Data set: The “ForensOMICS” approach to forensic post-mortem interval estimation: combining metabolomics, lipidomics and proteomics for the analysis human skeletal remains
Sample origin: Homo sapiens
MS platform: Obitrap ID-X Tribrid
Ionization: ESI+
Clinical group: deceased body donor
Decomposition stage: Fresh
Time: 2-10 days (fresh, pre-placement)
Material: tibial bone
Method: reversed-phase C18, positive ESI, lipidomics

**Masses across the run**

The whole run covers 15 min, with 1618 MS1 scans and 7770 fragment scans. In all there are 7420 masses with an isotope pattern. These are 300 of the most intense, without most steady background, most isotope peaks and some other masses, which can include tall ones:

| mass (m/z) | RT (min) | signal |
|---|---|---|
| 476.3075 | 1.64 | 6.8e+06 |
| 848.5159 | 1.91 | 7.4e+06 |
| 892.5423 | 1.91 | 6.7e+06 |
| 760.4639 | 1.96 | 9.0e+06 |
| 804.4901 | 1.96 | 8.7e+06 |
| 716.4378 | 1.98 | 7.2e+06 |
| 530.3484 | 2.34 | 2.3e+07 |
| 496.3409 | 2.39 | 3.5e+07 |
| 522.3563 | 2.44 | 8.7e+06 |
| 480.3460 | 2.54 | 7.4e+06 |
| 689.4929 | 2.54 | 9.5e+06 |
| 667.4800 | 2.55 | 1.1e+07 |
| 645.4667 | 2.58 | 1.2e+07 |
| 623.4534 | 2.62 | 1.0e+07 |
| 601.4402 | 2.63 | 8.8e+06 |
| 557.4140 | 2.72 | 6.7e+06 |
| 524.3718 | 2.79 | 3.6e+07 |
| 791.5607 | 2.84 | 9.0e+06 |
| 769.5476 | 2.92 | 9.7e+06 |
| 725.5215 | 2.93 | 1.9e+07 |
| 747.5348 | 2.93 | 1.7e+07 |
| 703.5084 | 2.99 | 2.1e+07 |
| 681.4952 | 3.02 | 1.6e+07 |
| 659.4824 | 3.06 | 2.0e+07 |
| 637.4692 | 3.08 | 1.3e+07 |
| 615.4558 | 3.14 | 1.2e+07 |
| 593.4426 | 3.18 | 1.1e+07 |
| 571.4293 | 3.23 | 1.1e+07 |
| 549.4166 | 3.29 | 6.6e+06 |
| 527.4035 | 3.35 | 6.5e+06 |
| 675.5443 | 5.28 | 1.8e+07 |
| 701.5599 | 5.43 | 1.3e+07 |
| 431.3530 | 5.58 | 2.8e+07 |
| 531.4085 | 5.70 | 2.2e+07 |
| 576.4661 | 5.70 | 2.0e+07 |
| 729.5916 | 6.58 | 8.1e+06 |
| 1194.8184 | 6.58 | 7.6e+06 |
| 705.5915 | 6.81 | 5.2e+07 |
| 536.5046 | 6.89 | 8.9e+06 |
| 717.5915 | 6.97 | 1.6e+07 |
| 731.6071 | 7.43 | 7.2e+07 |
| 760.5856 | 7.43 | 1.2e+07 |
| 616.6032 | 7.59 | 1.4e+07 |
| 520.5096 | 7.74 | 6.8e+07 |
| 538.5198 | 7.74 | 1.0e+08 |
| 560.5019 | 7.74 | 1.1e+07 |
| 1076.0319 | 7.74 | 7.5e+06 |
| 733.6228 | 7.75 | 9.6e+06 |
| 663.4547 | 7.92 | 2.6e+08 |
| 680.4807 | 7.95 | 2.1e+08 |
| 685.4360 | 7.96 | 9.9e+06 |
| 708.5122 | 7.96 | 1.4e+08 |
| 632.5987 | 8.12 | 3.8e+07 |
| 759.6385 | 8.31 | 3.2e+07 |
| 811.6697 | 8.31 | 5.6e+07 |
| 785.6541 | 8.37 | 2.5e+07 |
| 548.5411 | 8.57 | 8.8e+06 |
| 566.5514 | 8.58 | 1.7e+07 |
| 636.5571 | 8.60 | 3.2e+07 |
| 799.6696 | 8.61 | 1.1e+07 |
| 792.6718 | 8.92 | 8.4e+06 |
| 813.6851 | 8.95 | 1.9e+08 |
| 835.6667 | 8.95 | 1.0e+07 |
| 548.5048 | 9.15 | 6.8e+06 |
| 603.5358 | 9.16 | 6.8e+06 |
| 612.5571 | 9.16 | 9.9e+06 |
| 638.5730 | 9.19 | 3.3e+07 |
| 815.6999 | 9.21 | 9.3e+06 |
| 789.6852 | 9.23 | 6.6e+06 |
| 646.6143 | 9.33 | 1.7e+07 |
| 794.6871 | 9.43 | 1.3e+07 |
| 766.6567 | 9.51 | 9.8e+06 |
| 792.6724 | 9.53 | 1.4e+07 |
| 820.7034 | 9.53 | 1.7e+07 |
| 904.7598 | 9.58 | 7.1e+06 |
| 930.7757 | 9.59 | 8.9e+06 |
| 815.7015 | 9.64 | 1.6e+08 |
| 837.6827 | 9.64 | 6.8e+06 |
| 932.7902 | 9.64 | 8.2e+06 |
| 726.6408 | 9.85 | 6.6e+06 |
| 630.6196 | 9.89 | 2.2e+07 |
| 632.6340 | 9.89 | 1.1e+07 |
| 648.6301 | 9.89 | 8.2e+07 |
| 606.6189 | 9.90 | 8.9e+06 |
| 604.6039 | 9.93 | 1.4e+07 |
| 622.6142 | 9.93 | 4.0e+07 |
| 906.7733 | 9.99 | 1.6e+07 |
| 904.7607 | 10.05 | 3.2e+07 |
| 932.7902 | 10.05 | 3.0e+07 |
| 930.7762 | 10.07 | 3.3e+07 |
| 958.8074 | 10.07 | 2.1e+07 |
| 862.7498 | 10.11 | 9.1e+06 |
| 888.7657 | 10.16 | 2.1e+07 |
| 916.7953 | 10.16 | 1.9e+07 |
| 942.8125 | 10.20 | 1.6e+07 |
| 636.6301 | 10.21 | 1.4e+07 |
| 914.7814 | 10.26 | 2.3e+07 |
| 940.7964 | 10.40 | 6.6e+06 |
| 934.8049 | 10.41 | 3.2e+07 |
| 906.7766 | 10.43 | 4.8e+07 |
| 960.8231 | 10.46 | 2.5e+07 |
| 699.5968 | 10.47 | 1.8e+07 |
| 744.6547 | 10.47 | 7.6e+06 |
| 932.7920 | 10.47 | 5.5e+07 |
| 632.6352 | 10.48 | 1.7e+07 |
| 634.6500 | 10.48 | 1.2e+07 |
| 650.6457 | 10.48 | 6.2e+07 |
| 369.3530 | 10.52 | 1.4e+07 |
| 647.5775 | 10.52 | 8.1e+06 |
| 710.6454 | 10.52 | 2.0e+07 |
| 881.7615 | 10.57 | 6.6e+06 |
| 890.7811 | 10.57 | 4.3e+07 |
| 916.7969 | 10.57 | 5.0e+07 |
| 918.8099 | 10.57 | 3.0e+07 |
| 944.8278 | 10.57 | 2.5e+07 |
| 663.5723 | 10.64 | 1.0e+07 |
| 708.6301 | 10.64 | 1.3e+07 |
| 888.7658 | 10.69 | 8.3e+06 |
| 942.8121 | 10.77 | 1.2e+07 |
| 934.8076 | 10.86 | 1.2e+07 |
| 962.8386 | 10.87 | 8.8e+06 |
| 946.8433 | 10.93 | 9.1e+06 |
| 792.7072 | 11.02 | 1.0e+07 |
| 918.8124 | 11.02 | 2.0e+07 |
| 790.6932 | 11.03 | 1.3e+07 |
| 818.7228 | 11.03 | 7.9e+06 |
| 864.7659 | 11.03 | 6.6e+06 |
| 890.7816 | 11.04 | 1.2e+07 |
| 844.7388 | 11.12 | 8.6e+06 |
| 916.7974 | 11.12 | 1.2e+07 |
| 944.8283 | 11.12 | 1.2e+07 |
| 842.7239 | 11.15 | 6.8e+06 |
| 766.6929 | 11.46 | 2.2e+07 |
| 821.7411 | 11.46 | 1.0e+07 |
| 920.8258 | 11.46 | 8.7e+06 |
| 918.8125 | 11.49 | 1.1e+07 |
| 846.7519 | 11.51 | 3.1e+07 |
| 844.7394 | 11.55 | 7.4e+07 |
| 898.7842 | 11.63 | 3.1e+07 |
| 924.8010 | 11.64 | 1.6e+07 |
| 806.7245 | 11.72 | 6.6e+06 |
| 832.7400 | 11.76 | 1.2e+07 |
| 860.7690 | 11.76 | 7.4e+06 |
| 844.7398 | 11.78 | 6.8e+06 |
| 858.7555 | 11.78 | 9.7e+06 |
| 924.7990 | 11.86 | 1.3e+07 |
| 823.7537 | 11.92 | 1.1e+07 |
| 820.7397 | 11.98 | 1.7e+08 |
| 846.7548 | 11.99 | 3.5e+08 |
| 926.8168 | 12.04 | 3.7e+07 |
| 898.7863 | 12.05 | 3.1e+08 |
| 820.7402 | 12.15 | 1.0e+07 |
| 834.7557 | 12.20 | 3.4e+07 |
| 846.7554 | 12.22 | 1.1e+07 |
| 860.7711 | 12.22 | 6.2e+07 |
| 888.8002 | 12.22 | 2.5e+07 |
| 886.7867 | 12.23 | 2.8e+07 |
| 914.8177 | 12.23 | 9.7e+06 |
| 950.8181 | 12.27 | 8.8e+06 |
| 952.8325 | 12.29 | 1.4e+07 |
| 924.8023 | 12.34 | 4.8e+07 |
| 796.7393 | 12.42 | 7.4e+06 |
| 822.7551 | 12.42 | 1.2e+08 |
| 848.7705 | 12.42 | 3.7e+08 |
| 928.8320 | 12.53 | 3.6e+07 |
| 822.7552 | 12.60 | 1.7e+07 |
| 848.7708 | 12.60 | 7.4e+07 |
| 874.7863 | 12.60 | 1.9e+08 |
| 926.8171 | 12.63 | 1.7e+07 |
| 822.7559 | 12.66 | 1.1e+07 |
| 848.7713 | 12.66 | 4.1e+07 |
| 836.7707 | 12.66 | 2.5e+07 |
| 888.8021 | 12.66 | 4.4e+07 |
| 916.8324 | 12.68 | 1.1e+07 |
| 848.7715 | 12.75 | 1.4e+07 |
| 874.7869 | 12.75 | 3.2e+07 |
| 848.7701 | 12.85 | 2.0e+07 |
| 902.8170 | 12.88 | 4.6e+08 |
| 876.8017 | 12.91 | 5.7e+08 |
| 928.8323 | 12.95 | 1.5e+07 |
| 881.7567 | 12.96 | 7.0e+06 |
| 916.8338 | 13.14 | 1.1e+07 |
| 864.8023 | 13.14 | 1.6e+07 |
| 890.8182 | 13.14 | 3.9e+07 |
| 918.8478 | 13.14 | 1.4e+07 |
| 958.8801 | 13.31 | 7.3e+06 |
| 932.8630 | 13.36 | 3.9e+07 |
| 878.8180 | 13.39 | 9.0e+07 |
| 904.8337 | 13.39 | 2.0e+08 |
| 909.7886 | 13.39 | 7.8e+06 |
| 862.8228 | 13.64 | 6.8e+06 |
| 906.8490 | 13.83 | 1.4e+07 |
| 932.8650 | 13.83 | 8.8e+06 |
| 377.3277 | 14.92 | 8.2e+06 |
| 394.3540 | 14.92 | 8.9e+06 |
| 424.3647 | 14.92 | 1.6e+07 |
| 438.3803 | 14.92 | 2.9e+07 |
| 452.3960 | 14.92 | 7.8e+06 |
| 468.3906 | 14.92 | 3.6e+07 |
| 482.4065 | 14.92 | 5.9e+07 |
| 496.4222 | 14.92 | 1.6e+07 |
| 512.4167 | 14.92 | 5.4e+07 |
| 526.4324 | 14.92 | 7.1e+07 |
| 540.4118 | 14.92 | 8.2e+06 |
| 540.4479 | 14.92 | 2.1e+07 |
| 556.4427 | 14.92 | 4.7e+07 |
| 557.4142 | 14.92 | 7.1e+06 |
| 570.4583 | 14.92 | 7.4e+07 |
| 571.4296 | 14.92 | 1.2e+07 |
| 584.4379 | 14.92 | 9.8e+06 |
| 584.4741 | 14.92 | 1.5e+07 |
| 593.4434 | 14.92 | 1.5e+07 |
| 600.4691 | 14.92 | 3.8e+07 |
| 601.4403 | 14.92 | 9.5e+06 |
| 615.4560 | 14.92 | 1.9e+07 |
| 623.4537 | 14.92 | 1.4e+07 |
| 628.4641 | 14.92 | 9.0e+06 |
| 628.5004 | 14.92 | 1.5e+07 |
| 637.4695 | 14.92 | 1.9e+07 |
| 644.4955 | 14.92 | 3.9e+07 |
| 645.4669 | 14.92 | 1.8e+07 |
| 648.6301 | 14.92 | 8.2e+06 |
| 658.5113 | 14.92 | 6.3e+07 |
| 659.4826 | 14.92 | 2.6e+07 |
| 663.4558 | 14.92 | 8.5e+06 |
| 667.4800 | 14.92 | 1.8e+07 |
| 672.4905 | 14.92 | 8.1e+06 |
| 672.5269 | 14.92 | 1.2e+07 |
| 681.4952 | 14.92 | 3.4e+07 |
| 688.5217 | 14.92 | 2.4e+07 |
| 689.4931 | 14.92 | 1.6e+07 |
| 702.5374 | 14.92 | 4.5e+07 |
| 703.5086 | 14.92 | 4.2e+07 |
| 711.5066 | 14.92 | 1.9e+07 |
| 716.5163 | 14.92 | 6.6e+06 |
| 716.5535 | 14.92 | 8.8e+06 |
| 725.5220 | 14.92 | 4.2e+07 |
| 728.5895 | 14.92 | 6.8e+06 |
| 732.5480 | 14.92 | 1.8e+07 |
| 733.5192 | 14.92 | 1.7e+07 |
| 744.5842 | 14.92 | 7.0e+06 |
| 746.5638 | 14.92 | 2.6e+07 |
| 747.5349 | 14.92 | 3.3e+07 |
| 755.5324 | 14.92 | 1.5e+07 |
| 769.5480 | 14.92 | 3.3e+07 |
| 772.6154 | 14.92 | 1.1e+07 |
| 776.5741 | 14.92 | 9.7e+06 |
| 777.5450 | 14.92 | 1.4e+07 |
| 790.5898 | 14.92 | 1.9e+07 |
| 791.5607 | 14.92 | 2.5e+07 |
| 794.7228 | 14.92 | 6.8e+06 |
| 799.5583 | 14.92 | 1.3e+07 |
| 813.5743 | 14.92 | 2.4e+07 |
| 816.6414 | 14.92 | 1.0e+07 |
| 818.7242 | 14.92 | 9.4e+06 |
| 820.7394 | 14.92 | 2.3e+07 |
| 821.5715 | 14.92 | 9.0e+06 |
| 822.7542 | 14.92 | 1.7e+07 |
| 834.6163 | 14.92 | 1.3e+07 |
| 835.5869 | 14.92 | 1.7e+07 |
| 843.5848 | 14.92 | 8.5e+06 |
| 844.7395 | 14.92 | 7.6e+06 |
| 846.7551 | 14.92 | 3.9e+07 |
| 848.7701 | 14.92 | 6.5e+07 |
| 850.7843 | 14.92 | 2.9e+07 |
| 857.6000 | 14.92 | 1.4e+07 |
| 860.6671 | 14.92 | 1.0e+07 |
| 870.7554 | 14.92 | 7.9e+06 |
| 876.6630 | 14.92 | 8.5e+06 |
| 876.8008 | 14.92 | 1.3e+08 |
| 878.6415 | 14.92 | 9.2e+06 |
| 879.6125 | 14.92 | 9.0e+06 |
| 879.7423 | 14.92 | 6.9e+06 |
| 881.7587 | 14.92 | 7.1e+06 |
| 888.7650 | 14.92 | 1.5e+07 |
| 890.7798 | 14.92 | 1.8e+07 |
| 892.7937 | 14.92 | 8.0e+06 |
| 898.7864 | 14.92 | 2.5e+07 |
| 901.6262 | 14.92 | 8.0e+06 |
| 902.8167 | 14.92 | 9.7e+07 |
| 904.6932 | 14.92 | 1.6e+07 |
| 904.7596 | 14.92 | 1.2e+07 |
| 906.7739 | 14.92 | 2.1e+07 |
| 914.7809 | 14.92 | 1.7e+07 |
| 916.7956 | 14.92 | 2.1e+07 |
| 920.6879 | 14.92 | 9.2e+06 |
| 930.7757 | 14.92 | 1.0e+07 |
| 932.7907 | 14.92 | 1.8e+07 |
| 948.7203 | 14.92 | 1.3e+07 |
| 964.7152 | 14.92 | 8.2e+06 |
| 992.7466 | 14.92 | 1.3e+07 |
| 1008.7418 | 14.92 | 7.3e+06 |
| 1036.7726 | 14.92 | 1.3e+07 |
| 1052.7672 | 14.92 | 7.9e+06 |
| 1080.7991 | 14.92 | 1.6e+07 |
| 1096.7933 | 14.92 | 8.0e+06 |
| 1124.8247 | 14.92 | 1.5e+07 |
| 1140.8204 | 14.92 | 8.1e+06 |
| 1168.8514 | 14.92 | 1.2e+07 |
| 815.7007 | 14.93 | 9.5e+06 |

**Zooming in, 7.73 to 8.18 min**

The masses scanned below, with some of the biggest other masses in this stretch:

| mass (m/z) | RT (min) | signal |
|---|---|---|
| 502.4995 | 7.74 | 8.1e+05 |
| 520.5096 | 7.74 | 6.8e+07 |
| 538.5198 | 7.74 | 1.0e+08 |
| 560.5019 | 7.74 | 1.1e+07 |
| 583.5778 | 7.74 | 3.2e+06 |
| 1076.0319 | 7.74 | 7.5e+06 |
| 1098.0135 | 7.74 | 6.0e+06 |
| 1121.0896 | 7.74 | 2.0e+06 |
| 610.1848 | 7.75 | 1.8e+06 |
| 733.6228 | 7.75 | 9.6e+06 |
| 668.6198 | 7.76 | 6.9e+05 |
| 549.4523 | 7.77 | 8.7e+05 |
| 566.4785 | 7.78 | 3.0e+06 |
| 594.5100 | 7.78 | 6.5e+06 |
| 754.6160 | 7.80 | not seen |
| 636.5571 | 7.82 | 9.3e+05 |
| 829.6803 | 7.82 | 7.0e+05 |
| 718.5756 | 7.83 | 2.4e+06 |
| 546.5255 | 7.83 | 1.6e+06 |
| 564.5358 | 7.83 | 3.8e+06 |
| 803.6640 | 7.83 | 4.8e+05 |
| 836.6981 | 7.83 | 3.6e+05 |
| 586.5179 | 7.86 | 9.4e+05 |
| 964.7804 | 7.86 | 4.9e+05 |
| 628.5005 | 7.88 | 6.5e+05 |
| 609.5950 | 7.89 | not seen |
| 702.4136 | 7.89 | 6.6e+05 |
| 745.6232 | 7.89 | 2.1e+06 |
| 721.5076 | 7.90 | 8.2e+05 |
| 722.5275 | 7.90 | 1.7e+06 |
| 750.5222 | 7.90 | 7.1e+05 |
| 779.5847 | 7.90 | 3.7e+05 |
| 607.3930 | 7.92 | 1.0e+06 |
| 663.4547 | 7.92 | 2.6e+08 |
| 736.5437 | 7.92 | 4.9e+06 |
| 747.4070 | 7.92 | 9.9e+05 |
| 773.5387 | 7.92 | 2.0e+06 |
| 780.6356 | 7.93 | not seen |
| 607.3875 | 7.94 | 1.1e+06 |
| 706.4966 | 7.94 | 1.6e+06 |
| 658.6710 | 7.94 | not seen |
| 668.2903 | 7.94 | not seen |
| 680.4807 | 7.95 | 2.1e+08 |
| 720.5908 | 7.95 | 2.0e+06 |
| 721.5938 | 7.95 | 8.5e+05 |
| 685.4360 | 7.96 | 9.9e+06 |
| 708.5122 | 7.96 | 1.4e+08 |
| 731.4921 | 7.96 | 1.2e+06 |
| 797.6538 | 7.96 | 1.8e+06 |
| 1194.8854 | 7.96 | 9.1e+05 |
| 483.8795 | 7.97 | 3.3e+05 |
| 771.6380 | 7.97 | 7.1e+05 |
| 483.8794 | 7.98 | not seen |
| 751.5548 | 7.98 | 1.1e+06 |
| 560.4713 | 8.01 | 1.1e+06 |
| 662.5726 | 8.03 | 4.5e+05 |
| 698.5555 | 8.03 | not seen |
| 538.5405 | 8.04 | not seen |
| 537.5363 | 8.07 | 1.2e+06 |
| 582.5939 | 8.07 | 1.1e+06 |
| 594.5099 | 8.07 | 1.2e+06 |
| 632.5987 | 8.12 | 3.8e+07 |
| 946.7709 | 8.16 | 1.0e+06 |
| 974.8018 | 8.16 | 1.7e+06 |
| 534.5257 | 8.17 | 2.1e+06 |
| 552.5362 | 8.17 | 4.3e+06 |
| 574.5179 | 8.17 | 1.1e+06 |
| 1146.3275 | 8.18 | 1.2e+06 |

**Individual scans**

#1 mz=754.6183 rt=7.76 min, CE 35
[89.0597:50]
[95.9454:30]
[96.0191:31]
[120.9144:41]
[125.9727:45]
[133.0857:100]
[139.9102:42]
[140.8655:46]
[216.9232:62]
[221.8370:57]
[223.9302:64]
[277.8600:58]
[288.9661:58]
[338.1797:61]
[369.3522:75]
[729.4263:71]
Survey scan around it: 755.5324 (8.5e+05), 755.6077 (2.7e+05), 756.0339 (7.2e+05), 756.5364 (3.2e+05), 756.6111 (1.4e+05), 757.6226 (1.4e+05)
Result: Ion formula probably C44H84NO8+. This scan alone may not settle the call. Some main peaks are unassigned, so the spectrum may be mixed.

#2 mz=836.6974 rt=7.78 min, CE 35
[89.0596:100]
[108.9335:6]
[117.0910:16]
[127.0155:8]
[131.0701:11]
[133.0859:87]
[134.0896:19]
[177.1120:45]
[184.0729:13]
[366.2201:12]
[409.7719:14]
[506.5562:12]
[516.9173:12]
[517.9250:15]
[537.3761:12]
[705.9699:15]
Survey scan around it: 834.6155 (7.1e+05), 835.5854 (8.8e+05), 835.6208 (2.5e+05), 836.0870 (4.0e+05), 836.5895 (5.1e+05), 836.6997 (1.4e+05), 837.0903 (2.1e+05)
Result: Ion formula probably C50H94NO8+. The spectrum may be mixed.
Assigned peaks:
  366.2201 C24H30O3+•
  131.0701 C6H11O3+
  117.0910 C6H13O2+

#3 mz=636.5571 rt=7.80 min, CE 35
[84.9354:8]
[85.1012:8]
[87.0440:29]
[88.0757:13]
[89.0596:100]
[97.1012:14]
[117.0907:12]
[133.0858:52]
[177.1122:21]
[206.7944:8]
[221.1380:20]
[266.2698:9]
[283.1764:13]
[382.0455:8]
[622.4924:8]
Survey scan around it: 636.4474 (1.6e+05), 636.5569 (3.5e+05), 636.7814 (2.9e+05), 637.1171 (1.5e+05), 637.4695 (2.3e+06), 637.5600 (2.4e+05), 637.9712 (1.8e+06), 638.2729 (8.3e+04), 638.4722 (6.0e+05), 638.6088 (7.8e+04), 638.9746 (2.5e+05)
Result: Ion formula probably C39H74NO5+. This spectrum alone may not be enough to confirm it. (p = 0.65) The spectrum may be mixed.
Assigned peaks:
  117.0907 C6H13O2+
  97.1012 C7H13+
  87.0440 C4H7O2+
  85.1012 C6H13+

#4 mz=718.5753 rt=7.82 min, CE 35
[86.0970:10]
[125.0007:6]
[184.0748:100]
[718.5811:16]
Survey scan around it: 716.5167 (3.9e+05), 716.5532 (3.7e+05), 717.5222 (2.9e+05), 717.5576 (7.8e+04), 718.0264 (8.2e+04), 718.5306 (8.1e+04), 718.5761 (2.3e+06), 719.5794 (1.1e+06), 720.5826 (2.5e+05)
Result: Ion C40H81NO7P+, likely [M+H]+ of C40H80NO7P; structure open. (p = 0.97). Likely class: Glycerophospholipids.
Assigned peaks:
  718.5811 precursor
  184.0748 C12H10NO+
  125.0007 C2H6O4P+
  86.0970 C5H12N+

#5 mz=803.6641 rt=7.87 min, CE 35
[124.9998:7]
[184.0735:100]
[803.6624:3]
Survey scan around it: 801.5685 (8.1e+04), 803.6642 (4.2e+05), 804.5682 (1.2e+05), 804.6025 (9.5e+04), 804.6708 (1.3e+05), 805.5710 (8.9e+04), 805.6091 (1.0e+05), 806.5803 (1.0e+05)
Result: Tentatively the lipid SM 40:1;O3 (C45H91N2O7P, [M+H]+). (p = 0.68).
Assigned peaks:
  803.6624 precursor
  184.0735 C5H15NO4P+
  124.9998 C2H6O4P+

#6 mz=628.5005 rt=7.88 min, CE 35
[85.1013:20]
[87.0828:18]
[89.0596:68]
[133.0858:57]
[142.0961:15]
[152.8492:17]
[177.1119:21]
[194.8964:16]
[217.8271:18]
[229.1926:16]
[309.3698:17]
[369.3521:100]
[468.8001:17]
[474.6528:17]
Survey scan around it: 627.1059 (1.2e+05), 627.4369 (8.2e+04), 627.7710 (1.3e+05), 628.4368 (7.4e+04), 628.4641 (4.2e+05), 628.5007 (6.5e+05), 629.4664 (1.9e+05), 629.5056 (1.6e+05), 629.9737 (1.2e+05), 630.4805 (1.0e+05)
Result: Ion C32H70NO10+, likely [M+NH4]+ of C32H66O10; structure open.

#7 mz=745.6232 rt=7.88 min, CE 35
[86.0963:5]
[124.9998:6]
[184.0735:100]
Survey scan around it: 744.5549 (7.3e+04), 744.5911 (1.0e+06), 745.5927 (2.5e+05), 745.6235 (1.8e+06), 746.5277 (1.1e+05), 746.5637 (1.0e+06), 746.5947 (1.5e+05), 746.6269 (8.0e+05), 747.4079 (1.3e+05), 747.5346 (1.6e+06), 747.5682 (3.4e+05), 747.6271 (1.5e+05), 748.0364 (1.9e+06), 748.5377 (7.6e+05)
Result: Lipid: SM 37:1;O2 (C42H85N2O6P, [M+H]+).
Assigned peaks:
  184.0735 C5H15NO4P+
  124.9998 C2H6O4P+
  86.0963 C5H12N+

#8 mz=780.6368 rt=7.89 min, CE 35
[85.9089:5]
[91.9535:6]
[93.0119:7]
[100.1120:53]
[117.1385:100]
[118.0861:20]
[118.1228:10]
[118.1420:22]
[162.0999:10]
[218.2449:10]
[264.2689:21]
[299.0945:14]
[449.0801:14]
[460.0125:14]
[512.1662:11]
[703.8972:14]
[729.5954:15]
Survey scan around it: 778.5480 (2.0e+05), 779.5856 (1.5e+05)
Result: Small ions: 118.1228 C6H16NO+, 118.0861 C5H12NO2+, 117.1385 C6H17N2+, 100.1120 C6H14N+. No confident formula. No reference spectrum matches.

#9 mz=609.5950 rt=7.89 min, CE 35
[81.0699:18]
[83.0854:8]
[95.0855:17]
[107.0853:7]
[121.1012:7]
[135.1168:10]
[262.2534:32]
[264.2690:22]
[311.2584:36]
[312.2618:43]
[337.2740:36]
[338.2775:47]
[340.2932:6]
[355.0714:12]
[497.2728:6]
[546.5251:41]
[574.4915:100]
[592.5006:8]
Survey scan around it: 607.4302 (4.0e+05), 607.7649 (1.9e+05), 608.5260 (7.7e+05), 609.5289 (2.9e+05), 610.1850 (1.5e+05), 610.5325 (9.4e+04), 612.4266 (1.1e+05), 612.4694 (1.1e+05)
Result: Ion formula C38H77N2O3+; adduct and structure open. Some main peaks are unassigned, so the spectrum may be mixed.

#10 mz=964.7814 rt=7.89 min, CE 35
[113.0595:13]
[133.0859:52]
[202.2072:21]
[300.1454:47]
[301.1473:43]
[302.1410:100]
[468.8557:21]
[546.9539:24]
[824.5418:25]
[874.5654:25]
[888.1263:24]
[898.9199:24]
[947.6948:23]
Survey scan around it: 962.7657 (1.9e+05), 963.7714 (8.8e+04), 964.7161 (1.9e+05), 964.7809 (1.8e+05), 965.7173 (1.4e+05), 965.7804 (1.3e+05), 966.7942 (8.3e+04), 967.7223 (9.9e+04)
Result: Small ions: 113.0595 C6H9O2+. No confident formula. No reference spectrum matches. The spectrum may be mixed.

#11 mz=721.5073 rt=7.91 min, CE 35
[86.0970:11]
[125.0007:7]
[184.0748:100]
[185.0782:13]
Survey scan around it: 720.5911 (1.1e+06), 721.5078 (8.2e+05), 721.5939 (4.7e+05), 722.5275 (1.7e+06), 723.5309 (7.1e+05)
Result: Ion formula probably C44H70N2O4P+. Another ion of the same compound would help confirm this. (p = 0.70).
Assigned peaks:
  184.0748 C12H10NO+
  125.0007 C2H6O4P+
  86.0970 C5H12N+

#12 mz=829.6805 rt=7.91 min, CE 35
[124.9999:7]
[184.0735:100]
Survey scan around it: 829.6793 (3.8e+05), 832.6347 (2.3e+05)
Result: Ion formula probably C47H94N2O7P+. (p = 0.68).
Assigned peaks:
  184.0735 C5H15NO4P+
  124.9999 C2H6O4P+

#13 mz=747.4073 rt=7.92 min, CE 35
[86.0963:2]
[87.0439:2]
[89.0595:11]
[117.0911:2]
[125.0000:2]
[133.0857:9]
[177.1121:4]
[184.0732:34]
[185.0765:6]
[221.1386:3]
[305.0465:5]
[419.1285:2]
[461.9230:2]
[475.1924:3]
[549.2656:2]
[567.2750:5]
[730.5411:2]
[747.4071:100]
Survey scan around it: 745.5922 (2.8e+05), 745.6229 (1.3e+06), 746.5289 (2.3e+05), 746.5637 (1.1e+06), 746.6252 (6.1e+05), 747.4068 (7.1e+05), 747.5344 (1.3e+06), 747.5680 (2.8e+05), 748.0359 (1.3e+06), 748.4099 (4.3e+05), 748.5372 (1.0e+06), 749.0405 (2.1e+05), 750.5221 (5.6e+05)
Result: Small ions: 117.0911 C6H13O2+, 89.0595 C4H9O2+, 87.0439 C4H7O2+, 86.0963 C5H12N+. Commonly read as 89.0595 (polyethylene glycol unit), though other structures fit. No confident formula. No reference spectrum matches. The spectrum may be mixed.

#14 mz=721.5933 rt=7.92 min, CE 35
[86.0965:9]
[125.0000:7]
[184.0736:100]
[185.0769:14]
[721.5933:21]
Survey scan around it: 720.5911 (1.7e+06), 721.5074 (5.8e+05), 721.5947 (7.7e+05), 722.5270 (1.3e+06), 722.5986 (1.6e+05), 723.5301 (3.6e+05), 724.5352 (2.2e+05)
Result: Ion formula C40H83NO7P+; adduct and structure open. (p = 0.98) Likely class: Glycerophospholipids. The selected precursor is its M+1 isotope peak.

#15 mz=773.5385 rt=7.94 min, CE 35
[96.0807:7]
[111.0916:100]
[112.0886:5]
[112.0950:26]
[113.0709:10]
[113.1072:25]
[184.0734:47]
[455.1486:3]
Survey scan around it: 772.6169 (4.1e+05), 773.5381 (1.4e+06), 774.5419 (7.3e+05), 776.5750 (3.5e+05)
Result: Small ions: 113.1072 C6H13N2+, 113.0709 C5H9N2O+, 111.0916 C6H11N2+, 96.0807 C6H10N+. No confident formula. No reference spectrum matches.

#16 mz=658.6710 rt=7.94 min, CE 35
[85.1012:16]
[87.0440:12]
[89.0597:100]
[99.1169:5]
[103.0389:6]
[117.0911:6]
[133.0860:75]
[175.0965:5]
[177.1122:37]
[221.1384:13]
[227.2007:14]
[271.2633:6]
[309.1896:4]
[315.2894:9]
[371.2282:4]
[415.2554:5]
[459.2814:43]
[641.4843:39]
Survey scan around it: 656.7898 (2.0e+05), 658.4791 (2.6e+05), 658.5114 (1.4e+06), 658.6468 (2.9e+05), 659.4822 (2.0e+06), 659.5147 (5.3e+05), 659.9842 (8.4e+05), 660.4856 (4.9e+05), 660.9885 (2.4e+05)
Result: Small ions: 117.0911 C6H13O2+, 103.0389 C4H7O3+, 89.0597 C4H9O2+, 87.0440 C4H7O2+, 85.1012 C6H13+. Commonly read as 89.0597 (polyethylene glycol unit), though other structures fit. No confident formula. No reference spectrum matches.

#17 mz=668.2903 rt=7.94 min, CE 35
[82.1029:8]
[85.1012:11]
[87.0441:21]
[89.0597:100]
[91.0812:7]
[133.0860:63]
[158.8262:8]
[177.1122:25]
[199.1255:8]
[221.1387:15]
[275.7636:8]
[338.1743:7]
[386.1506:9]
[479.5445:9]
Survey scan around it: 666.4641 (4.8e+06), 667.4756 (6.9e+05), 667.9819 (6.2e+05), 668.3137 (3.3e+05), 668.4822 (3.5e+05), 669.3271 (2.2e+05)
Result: Small ions: 89.0597 C4H9O2+, 87.0441 C4H7O2+, 85.1012 C6H13+. Commonly read as 89.0597 (polyethylene glycol unit), though other structures fit. No confident formula. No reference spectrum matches.

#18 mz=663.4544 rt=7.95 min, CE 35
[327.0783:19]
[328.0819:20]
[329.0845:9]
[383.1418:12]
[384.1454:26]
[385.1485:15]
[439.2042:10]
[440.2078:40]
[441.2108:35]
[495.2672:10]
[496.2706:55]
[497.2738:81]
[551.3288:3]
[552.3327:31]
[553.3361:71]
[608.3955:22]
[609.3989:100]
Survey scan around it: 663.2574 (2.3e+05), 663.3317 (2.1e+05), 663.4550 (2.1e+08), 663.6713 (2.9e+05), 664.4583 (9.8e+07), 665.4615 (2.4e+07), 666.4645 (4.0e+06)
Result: Ion C42H64O4P+, likely [M+H]+ of C42H63O4P; structure open. Some main peaks are unassigned, so the spectrum may be mixed.

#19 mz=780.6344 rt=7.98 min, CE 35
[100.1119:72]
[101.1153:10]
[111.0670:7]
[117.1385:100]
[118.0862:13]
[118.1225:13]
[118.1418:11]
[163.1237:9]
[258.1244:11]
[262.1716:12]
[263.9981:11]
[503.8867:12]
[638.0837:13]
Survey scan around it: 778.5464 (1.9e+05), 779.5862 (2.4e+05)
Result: Small ions: 118.1225 C6H16NO+, 118.0862 C5H12NO2+, 117.1385 C6H17N2+, 100.1119 C6H14N+. No confident formula. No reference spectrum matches.

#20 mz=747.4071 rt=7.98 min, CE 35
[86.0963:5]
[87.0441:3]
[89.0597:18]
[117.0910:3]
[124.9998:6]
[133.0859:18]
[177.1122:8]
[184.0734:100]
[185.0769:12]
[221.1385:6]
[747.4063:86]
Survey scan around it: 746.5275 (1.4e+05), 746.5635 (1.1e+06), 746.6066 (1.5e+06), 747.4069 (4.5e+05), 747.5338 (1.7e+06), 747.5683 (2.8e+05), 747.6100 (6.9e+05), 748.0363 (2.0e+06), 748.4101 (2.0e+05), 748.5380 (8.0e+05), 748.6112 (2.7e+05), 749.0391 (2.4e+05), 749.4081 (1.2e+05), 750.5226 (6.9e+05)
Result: Small ions: 89.0597 C4H9O2+, 86.0963 C5H12N+. Commonly read as 89.0597 (polyethylene glycol unit), though other structures fit. No confident formula. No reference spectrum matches. The spectrum may be mixed.

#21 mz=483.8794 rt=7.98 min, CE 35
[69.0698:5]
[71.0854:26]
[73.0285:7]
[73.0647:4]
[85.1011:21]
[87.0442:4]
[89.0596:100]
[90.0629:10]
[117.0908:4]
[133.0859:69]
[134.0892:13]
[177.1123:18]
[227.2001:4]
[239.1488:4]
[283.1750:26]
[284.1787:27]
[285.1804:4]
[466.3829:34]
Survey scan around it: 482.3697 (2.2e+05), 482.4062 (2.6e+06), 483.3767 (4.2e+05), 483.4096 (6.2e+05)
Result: Small ions: 89.0596 C4H9O2+, 85.1011 C6H13+, 73.0285 C3H5O2+, 71.0854 C5H11+, 69.0698 C5H9+. Commonly read as 89.0596 (polyethylene glycol unit), though other structures fit. No confident formula. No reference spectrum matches.

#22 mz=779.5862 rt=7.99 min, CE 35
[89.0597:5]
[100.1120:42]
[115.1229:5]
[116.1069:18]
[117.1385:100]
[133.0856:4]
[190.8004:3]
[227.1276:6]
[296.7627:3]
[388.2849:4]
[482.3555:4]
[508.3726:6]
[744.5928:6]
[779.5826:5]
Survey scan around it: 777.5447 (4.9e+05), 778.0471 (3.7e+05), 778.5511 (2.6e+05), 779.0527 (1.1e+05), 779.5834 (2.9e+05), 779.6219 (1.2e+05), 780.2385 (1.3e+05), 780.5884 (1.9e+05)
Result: Small ions: 117.1385 C6H17N2+, 116.1069 C6H14NO+, 100.1120 C6H14N+. No confident formula. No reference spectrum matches.

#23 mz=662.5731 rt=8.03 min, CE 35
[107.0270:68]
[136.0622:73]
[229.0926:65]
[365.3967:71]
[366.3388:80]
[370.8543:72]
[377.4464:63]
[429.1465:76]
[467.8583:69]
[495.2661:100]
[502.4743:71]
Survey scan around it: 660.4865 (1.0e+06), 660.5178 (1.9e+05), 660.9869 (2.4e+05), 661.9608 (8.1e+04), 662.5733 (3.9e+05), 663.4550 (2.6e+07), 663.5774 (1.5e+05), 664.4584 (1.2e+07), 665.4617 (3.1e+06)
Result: Ion formula C41H76NO5+; adduct and structure open. This scan alone may not settle the call. Some main peaks are unassigned, so the spectrum may be mixed.

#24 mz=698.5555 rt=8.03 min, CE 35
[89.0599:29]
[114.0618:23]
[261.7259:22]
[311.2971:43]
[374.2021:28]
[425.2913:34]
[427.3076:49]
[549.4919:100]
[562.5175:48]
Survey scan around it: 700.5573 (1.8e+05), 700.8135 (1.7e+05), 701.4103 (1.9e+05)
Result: Ion formula probably C40H76NO8+. This scan alone may not settle the call. (p = 0.70).
Assigned peaks:
  562.5175 C36H68NO3+ (C4H8O5 lost)
  549.4919 C38H63NO+•
  425.2913 C24H41O6+

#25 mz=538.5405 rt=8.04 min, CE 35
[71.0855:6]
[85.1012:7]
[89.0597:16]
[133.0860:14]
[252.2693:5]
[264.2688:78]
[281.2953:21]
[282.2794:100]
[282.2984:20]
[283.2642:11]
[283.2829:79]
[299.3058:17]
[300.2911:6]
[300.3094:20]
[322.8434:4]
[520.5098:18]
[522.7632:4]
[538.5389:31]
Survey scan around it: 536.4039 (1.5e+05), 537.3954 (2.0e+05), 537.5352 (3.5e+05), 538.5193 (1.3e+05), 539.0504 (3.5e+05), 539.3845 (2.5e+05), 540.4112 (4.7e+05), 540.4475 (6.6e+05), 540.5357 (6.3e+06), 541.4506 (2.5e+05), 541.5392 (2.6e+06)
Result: Tentatively N-[2-(hexadecanoylamino)ethyl]hexadecanamide, CCCCCCCCCCCCCCCC(=O)NCCNC(=O)CCCCCCCCCCCCCCC or a related isomer (C34H68N2O2, [M+H]+). The selected precursor is its M+1 isotope peak. (p = 0.59)

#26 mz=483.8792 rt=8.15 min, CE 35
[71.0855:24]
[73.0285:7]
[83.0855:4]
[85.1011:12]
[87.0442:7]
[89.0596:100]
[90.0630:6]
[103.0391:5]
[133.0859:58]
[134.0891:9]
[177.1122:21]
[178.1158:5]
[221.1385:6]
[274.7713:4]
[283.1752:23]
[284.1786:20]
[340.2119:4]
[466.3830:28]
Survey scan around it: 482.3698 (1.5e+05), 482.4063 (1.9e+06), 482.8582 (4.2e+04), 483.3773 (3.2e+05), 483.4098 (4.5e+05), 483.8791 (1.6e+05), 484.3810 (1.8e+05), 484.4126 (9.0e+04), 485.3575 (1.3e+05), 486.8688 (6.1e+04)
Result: Small ions: 103.0391 C4H7O3+, 89.0596 C4H9O2+, 87.0442 C4H7O2+, 85.1011 C6H13+, 73.0285 C3H5O2+, 71.0855 C5H11+. Commonly read as 89.0596 (polyethylene glycol unit), though other structures fit. No confident formula. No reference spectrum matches. The spectrum may be mixed.

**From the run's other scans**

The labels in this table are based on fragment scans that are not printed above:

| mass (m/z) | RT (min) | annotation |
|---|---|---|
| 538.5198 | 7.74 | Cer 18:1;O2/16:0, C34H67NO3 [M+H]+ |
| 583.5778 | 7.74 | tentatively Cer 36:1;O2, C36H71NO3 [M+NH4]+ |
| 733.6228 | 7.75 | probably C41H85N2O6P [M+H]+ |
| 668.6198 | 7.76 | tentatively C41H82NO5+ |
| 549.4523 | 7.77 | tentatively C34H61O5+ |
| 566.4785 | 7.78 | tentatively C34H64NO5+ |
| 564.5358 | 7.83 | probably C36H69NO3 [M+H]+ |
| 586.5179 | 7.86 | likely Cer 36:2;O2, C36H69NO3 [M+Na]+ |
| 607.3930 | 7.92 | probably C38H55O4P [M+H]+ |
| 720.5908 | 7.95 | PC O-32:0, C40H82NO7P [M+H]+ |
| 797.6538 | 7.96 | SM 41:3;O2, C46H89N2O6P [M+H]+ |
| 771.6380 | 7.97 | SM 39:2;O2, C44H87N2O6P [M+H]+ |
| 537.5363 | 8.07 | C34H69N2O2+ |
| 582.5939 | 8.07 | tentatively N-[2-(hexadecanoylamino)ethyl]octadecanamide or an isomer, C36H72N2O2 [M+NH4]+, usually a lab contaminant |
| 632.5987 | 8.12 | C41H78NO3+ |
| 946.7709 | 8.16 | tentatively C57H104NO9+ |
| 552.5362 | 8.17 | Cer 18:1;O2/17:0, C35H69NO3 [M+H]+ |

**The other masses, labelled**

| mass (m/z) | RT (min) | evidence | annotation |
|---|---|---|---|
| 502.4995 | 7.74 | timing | probably [M+H-2H2O]+ of the molecule that gives 538.5198 (Cer 18:1;O2/16:0) |
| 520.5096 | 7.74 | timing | probably [M+H-H2O]+ of the molecule that gives 538.5198 (Cer 18:1;O2/16:0) |
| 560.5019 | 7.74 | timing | probably [M+Na]+ of the molecule that gives 538.5198 (Cer 18:1;O2/16:0) |
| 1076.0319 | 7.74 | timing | probably [2M+H]+ of the molecule that gives 538.5198 (Cer 18:1;O2/16:0) |
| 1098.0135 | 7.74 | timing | probably [2M+Na]+ of the molecule that gives 538.5198 (Cer 18:1;O2/16:0) |
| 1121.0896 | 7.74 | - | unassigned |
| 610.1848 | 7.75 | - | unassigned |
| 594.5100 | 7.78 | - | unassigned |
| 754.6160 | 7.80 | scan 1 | tentatively C44H84NO8+ (the spectrum may be mixed) (not in the survey scan, so doubtful) |
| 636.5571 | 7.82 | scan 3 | tentatively C39H74NO5+ (the spectrum may be mixed) |
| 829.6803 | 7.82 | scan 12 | tentatively C47H94N2O7P+ |
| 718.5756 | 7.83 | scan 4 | probably C40H80NO7P [M+H]+ |
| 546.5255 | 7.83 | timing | probably [M+H-H2O]+ of the molecule that gives 564.5358 (C36H69NO3) |
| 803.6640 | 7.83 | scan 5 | tentatively SM 40:1;O3, C45H91N2O7P [M+H]+ |
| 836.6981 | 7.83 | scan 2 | tentatively C50H94NO8+ (the spectrum may be mixed) |
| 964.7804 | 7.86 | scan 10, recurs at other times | unassigned (perhaps background, or a peak's tail) |
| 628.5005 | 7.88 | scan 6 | probably C32H66O10 [M+NH4]+ |
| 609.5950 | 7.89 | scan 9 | probably C38H77N2O3+ (the spectrum may be mixed) (not in the survey scan, so doubtful) |
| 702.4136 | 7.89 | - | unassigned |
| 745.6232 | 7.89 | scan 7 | SM 37:1;O2, C42H85N2O6P [M+H]+ |
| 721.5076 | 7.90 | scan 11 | tentatively C44H70N2O4P+ |
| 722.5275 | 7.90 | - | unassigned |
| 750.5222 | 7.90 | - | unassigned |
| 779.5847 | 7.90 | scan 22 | unassigned |
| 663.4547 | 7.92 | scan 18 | probably C42H63O4P [M+H]+ (the spectrum may be mixed) |
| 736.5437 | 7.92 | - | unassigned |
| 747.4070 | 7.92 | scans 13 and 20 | unassigned |
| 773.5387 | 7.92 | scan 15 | unassigned |
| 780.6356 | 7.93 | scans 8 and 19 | unassigned |
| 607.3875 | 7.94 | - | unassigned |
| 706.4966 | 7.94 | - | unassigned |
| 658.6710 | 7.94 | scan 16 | unassigned |
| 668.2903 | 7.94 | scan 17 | unassigned |
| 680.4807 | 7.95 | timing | probably [M+NH4]+ of the molecule that gives 663.4547 (C42H63O4P) |
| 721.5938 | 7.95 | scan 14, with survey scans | probably an isotope peak of 720.5908 |
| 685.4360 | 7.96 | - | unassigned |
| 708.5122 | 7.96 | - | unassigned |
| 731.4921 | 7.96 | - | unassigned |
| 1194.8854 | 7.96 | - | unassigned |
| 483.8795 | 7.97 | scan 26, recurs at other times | unassigned (perhaps background, or a peak's tail) |
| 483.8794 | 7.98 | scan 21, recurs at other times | unassigned (perhaps background, or a peak's tail) |
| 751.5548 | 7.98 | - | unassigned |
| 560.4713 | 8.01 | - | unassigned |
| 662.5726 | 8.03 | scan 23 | probably C41H76NO5+ (the spectrum may be mixed) |
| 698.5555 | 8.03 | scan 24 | tentatively C40H76NO8+ (not in the survey scan, so doubtful) |
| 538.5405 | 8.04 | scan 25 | perhaps an isotope peak of C34H69N2O2+ (not in the survey scan, so doubtful) |
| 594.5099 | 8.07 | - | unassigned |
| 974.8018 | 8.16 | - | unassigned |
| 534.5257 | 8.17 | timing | probably [M+H-H2O]+ of the molecule that gives 552.5362 (Cer 18:1;O2/17:0) |
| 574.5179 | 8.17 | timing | probably [M+Na]+ of the molecule that gives 552.5362 (Cer 18:1;O2/17:0) |
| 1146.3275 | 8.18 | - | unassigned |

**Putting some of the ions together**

- At 7.74 min, 6 masses probably come from one molecule, Cer 18:1;O2/16:0 (C34H67NO3): 538.5198 [M+H]+, 560.5019 [M+Na]+, 520.5096 [M+H-H2O]+, 502.4995 [M+H-2H2O]+, 1076.0319 [2M+H]+ and 1098.0135 [2M+Na]+.
- At 7.83 min, 2 masses probably come from one molecule, C36H69NO3: 564.5358 [M+H]+ and 546.5255 [M+H-H2O]+.
- At 7.92 min, 2 masses probably come from one molecule, C42H63O4P: 663.4547 [M+H]+ and 680.4807 [M+NH4]+.
- At 8.17 min, 3 masses probably come from one molecule, Cer 18:1;O2/17:0 (C35H69NO3): 552.5362 [M+H]+, 574.5179 [M+Na]+ and 534.5257 [M+H-H2O]+.